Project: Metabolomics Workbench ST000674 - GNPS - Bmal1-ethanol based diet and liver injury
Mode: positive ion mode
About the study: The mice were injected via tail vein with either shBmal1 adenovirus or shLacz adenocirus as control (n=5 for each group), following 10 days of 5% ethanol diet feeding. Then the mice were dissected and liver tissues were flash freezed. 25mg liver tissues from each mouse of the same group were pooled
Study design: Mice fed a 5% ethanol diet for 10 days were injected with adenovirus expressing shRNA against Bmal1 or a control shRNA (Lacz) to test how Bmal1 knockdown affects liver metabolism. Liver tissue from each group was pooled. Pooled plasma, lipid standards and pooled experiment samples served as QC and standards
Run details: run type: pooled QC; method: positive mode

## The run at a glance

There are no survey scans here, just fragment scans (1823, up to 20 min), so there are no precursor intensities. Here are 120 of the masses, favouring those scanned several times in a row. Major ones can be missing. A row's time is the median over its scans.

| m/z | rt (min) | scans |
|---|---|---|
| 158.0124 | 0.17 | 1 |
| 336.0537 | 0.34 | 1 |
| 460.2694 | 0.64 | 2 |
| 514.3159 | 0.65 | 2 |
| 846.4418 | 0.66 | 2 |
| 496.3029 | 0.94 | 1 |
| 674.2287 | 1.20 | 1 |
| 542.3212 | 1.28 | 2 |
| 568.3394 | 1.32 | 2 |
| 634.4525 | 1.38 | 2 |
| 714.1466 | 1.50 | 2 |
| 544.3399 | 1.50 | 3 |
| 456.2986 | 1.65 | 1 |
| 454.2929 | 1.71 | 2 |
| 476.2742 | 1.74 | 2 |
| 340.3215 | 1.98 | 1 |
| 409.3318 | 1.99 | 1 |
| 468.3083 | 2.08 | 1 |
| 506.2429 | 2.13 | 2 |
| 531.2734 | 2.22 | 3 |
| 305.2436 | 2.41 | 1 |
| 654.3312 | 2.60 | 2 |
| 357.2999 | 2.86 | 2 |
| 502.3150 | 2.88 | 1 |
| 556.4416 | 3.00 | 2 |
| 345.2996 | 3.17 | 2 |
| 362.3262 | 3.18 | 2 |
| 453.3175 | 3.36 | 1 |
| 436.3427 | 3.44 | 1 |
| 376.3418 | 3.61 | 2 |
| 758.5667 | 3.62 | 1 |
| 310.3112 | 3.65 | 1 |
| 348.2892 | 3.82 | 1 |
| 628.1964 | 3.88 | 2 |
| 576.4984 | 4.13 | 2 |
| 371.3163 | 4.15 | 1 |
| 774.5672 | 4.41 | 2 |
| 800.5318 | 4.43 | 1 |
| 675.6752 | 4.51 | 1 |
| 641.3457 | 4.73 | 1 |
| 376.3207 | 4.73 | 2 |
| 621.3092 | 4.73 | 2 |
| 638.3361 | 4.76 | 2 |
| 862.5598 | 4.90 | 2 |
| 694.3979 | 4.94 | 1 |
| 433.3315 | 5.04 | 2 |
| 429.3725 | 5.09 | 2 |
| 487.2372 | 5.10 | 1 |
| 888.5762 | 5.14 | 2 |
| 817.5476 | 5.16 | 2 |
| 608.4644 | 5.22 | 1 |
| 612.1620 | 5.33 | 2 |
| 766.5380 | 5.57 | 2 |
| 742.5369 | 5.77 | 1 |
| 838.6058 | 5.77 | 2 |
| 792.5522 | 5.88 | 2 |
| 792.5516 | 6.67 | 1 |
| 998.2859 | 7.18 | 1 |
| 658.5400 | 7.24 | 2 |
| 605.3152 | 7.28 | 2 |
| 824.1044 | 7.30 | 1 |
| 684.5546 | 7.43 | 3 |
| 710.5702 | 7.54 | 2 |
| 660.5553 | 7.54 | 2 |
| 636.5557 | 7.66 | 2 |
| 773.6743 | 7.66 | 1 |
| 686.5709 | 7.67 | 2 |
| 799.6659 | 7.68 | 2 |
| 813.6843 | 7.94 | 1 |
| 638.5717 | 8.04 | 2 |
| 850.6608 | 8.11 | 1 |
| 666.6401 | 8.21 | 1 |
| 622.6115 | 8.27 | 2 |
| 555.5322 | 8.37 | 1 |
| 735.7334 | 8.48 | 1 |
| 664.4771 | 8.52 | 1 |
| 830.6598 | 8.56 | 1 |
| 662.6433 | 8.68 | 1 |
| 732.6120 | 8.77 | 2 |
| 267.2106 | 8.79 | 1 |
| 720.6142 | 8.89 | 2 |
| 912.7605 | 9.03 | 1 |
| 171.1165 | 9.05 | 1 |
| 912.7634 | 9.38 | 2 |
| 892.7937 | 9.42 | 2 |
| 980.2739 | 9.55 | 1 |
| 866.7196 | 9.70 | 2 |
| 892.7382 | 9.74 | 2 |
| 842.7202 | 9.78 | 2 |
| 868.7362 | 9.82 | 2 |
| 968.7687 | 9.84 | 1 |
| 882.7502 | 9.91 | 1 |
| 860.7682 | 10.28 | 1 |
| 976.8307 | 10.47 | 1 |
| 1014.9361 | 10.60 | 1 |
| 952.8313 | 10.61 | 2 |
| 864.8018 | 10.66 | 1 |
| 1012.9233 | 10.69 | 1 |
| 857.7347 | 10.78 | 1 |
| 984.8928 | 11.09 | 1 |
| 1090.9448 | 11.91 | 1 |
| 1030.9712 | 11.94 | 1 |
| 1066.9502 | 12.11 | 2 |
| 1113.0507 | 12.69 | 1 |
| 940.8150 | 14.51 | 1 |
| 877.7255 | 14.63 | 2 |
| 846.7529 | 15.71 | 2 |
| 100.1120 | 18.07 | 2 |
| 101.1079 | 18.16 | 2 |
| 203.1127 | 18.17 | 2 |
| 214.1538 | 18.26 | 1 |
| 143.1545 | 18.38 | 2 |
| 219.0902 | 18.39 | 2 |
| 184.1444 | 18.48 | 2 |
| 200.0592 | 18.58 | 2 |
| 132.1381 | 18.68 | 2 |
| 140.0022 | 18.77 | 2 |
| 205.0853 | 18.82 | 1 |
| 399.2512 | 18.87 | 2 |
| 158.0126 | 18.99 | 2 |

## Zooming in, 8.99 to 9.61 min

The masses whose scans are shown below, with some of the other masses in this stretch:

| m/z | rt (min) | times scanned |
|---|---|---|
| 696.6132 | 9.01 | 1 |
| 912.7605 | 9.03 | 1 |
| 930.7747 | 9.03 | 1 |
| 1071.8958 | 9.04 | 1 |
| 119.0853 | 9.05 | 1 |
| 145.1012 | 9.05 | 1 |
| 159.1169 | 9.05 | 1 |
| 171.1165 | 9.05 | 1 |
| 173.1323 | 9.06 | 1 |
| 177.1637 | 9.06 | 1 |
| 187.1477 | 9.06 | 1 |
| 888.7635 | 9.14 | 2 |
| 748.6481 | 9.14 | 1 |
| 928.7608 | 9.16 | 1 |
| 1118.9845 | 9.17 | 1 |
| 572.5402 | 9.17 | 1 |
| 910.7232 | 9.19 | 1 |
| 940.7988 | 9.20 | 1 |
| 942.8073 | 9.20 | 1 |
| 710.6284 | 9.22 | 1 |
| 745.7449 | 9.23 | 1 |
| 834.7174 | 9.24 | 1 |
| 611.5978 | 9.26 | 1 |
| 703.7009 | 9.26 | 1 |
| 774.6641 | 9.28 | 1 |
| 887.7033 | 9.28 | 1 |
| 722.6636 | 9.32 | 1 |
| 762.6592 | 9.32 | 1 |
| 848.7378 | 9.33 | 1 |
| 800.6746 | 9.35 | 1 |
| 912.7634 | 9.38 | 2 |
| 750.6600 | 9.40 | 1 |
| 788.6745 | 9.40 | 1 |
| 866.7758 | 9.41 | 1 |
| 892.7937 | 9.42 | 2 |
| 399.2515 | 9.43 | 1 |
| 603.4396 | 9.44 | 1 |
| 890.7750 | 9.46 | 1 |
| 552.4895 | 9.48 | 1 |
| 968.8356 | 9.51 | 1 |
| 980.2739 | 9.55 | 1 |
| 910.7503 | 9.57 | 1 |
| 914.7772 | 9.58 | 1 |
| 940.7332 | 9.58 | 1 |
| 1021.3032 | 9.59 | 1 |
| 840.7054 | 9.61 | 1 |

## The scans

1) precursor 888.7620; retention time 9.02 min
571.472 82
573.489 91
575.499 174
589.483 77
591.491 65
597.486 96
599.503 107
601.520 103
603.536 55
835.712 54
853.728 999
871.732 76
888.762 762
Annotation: Ion C55H102NO7+, likely [M+NH4]+ of C55H98O7; structure open. Likely class: Glycerolipids.
Annotated peaks:
  571.472 = C37H63O4+
  573.489 = C37H65O4+
  589.483 = C37H65O5+
  599.503 = C39H67O4+
  601.520 = C39H69O4+
  603.536 = C39H71O4+
  853.728 = C55H97O6+ (H2O + NH3 lost)
  888.762 = precursor

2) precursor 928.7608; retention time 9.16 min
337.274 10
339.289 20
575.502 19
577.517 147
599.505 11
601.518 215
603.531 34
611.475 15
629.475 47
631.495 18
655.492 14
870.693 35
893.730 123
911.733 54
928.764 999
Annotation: Precursor loses NH3 to 911.733, H2O + NH3 to 893.730.

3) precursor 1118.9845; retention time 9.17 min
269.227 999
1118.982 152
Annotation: Tentatively VAE 18:1, CCCCCCCCC=CCCCCCCCC(=O)OCC=C(C)C=CC=C(C)C=CC1=C(C)CCCC1(C)C or a related isomer (C38H62O2, [2M+NH4]+). Another ion of the same compound would help confirm this.
Annotated peaks:
  269.227 = C20H29+
  1118.982 = precursor

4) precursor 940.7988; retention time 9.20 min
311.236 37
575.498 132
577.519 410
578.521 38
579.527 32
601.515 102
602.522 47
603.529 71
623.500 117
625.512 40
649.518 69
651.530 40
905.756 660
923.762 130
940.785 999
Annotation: Ion formula probably C59H106NO7+.
Annotated peaks:
  311.236 = C22H31O+
  577.519 = C37H69O4+
  601.515 = C39H69O4+
  623.500 = C41H67O4+
  905.756 = C59H101O6+ (H2O + NH3 lost)

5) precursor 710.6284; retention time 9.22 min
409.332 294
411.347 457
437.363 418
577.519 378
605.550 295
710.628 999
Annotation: Level 3: TG 40:1 | C43H80O6 | [M+NH4]+.
Annotated peaks:
  409.332 = C25H45O4+
  411.347 = C25H47O4+
  437.363 = C27H49O4+
  577.519 = C37H69O4+
  605.550 = C39H73O4+
  710.628 = precursor

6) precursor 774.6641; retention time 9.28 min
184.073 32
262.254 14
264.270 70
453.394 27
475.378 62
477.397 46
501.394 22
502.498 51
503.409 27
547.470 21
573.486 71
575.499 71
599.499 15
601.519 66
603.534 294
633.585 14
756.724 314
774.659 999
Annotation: Ion formula C48H88NO6+; adduct and structure open. Likely class: Glycerolipids.
Annotated peaks:
  262.254 = C18H32N+
  264.270 = C18H34N+
  453.394 = C28H53O4+
  475.378 = C30H51O4+
  477.397 = C30H53O4+
  501.394 = C32H53O4+
  502.498 = C34H64NO+
  503.409 = C32H55O4+
  547.470 = C35H63O4+
  573.486 = C37H65O4+
  601.519 = C39H69O4+
  603.534 = C39H71O4+
  633.585 = C41H77O4+
  774.659 = precursor

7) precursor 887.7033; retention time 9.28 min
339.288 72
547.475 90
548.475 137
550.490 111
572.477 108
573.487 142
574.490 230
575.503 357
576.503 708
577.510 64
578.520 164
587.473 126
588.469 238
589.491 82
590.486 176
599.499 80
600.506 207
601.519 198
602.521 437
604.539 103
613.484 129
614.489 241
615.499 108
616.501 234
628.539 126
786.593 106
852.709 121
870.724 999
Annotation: Ion formula probably C53H100KO7+. Another ion of the same compound would help confirm this.

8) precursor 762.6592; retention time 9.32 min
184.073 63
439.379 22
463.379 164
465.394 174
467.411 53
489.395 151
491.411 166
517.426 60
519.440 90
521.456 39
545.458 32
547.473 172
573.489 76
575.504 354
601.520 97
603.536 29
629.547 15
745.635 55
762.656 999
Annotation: Lipid: TG 44:3 (C47H84O6, [M+NH4]+).
Annotated peaks:
  439.379 = C27H51O4+
  463.379 = C29H51O4+
  465.394 = C29H53O4+
  467.411 = C29H55O4+
  489.395 = C31H53O4+
  491.411 = C31H55O4+
  517.426 = C33H57O4+
  519.440 = C33H59O4+
  521.456 = C33H61O4+
  545.458 = C35H61O4+
  547.473 = C35H63O4+
  573.489 = C37H65O4+
  575.504 = C37H67O4+
  601.520 = C39H69O4+
  603.536 = C39H71O4+
  629.547 = C41H73O4+
  745.635 = C47H85O6+ (NH3 lost)
  762.656 = precursor

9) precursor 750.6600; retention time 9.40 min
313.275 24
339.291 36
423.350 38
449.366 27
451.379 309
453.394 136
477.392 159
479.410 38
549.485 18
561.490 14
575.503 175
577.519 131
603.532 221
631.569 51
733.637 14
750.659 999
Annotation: Level 3: TG 43:2 | C46H84O6 | [M+NH4]+.
Annotated peaks:
  313.275 = C19H37O3+
  339.291 = C21H39O3+
  423.350 = C26H47O4+
  449.366 = C28H49O4+
  451.379 = C28H51O4+
  453.394 = C28H53O4+
  477.392 = C30H53O4+
  479.410 = C30H55O4+
  549.485 = C35H65O4+
  561.490 = C36H65O4+
  575.503 = C37H67O4+
  577.519 = C37H69O4+
  603.532 = C39H71O4+
  631.569 = C41H75O4+
  733.637 = C46H85O6+ (NH3 lost)
  750.659 = precursor

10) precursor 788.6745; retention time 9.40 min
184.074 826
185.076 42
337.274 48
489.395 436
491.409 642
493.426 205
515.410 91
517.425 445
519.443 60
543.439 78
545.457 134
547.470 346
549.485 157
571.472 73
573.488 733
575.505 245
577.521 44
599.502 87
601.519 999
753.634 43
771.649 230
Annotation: [M+NH4]+ of TG 46:4, C49H86O6 (rule-based lipid annotation). Only the total of carbons and double bonds is known.
Annotated peaks:
  337.274 = C21H37O3+
  489.395 = C31H53O4+
  491.409 = C31H55O4+
  493.426 = C31H57O4+
  515.410 = C33H55O4+
  517.425 = C33H57O4+
  519.443 = C33H59O4+
  543.439 = C35H59O4+
  545.457 = C35H61O4+
  547.470 = C35H63O4+
  549.485 = C35H65O4+
  571.472 = C37H63O4+
  573.488 = C37H65O4+
  575.505 = C37H67O4+
  577.521 = C37H69O4+
  599.502 = C39H67O4+
  601.519 = C39H69O4+
  771.649 = C49H87O6+ (NH3 lost)

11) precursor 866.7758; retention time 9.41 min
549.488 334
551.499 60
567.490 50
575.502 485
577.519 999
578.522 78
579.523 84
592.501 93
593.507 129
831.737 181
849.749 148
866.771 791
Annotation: C53H100O7, [M+NH4]+: TG 50:1;O or an isomer (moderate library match).
Annotated peaks:
  549.488 = C35H65O4+
  577.519 = C37H69O4+
  866.771 = precursor

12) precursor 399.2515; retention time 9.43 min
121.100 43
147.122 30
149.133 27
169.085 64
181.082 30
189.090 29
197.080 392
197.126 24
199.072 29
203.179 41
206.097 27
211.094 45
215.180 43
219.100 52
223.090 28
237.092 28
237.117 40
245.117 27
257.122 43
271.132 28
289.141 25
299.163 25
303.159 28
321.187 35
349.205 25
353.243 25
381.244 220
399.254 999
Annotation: Ion formula probably C25H35O4+.
Annotated peaks:
  149.133 = C11H17+
  169.085 = C9H13O3+
  189.090 = C12H13O2+
  197.080 = C10H13O4+
  203.179 = C15H23+
  215.180 = C16H23+
  219.100 = C13H15O3+
  245.117 = C15H17O3+
  271.132 = C17H19O3+
  299.163 = C19H23O3+
  303.159 = C18H23O4+ (C7H12 lost)
  321.187 = C22H25O2+
  381.244 = C25H33O3+ (H2O lost)
  399.254 = precursor

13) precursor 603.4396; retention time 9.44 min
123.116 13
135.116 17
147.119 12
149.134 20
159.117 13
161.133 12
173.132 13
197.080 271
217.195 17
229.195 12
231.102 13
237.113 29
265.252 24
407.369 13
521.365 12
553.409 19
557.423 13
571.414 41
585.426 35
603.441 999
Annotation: Precursor loses CH4O to 571.414. By mass alone: 149.134 C11H17+. Formula candidates: C35H59N2O6+ 0.39.

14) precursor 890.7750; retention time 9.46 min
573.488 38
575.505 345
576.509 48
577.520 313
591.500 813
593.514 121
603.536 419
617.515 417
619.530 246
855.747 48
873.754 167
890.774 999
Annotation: Ion formula probably C55H104NO7+.
Annotated peaks:
  573.488 = C37H65O4+
  575.505 = C37H67O4+
  577.520 = C37H69O4+
  591.500 = C37H67O5+
  593.514 = C37H69O5+
  603.536 = C39H71O4+
  617.515 = C39H69O5+
  619.530 = C39H71O5+
  855.747 = C55H99O6+ (H2O + NH3 lost)
  873.754 = C55H101O7+ (NH3 lost)
  890.774 = precursor

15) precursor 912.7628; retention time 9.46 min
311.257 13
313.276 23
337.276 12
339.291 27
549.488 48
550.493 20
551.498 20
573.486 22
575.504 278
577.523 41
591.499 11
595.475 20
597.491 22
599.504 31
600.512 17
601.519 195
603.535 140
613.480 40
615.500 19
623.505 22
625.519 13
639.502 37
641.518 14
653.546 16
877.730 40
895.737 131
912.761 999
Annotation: Ion formula probably C57H102NO7+.
Annotated peaks:
  311.257 = C19H35O3+
  339.291 = C21H39O3+
  549.488 = C35H65O4+
  573.486 = C37H65O4+
  575.504 = C37H67O4+
  591.499 = C37H67O5+
  595.475 = C39H63O4+
  597.491 = C39H65O4+
  599.504 = C39H67O4+
  601.519 = C39H69O4+
  603.535 = C39H71O4+
  613.480 = C39H65O5+
  615.500 = C39H67O5+
  623.505 = C41H67O4+
  625.519 = C41H69O4+
  639.502 = C41H67O5+
  641.518 = C41H69O5+
  877.730 = C57H97O6+ (H2O + NH3 lost)
  895.737 = C57H99O7+ (NH3 lost)
  912.761 = precursor

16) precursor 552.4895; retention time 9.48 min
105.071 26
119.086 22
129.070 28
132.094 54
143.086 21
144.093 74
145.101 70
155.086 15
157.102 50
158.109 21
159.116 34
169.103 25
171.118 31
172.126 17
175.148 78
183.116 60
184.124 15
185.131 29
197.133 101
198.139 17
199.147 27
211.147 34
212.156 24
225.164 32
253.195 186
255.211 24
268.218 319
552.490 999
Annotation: By mass alone: 171.118 C13H15+, 157.102 C12H13+, 145.101 C11H13+, 143.086 C11H11+, 129.070 C10H9+, 119.086 C9H11+, 105.071 C8H9+.

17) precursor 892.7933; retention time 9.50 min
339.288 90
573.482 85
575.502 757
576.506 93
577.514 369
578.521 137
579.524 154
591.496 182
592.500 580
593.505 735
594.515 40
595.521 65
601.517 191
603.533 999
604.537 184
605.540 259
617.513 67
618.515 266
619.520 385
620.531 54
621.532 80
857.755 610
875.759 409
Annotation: Ion formula C55H106NO7+; adduct and structure open. Likely class: Glycerolipids.
Annotated peaks:
  339.288 = C21H39O3+
  575.502 = C37H67O4+
  591.496 = C37H67O5+
  593.505 = C36H67NO5+•
  603.533 = C39H71O4+
  619.520 = C38H69NO5+•
  857.755 = C55H101O6+ (H2O + NH3 lost)

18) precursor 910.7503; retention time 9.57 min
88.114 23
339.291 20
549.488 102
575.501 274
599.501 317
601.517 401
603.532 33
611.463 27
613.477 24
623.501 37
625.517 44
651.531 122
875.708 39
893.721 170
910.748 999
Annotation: Ion C57H100NO7+, likely [M+NH4]+ of C57H96O7; structure open. Likely class: Glycerolipids.
Annotated peaks:
  339.291 = C21H39O3+
  549.488 = C35H65O4+
  575.501 = C37H67O4+
  599.501 = C39H67O4+
  601.517 = C39H69O4+
  603.532 = C39H71O4+
  623.501 = C41H67O4+
  625.517 = C41H69O4+
  651.531 = C43H71O4+
  875.708 = C57H95O6+ (H2O + NH3 lost)
  893.721 = C57H97O7+ (NH3 lost)
  910.748 = precursor

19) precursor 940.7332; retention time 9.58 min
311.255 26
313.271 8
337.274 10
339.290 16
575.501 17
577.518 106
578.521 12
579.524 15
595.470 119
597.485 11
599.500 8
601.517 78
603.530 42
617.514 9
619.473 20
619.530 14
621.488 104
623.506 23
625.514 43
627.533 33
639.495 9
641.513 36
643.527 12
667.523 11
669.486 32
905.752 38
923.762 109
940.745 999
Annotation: Lipid: TG 58:12 (C61H94O6, [M+NH4]+).
Annotated peaks:
  337.274 = C21H37O3+
  339.290 = C21H39O3+
  575.501 = C37H67O4+
  577.518 = C37H69O4+
  595.470 = C39H63O4+
  597.485 = C39H65O4+
  599.500 = C39H67O4+
  601.517 = C39H69O4+
  617.514 = C39H69O5+
  619.473 = C41H63O4+
  619.530 = C39H71O5+
  621.488 = C41H65O4+
  623.506 = C41H67O4+
  627.533 = C41H71O4+
  639.495 = C41H67O5+
  641.513 = C41H69O5+
  643.527 = C41H71O5+
  669.486 = C45H65O4+
  940.745 = precursor

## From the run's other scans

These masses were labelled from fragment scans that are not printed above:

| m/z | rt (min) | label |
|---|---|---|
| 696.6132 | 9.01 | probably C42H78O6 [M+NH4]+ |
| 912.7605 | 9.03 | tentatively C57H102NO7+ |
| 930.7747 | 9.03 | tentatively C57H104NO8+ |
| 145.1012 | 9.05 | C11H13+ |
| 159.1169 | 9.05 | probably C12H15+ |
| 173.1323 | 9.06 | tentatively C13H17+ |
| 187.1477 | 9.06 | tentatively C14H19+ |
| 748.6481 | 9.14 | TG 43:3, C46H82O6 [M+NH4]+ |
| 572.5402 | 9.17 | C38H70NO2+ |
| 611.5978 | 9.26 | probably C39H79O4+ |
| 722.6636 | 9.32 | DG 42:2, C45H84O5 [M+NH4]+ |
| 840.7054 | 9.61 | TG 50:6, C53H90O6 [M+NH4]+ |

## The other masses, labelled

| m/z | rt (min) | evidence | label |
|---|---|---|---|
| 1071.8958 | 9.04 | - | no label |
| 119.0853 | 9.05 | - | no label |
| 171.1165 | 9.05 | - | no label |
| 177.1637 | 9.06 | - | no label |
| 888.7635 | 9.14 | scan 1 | probably C55H98O7 [M+NH4]+ |
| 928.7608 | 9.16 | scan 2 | no label |
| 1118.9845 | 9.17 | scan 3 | tentatively VAE 18:1 or an isomer, C38H62O2 [2M+NH4]+ |
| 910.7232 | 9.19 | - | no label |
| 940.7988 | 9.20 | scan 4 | tentatively C59H106NO7+ |
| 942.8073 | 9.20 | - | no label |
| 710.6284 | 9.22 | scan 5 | TG 40:1, C43H80O6 [M+NH4]+ |
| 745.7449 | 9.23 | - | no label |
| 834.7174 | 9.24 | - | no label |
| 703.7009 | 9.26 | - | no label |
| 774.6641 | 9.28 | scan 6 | C48H88NO6+ |
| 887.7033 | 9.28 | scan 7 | tentatively C53H100KO7+ |
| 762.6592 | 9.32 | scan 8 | TG 44:3, C47H84O6 [M+NH4]+ |
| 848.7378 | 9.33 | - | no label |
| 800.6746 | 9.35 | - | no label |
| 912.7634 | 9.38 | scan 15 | tentatively C57H102NO7+ |
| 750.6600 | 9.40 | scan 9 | TG 43:2, C46H84O6 [M+NH4]+ |
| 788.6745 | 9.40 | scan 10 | TG 46:4, C49H86O6 [M+NH4]+ |
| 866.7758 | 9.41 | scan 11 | tentatively TG 50:1;O or an isomer, C53H100O7 [M+NH4]+ |
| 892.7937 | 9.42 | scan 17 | C55H106NO7+ |
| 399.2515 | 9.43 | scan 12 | tentatively C25H35O4+ |
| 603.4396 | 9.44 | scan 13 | no label |
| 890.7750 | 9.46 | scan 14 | tentatively C55H104NO7+ |
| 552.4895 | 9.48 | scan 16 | no label |
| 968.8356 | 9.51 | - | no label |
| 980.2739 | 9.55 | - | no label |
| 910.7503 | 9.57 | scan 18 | probably C57H96O7 [M+NH4]+ |
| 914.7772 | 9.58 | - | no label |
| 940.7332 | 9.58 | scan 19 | TG 58:12, C61H94O6 [M+NH4]+ |
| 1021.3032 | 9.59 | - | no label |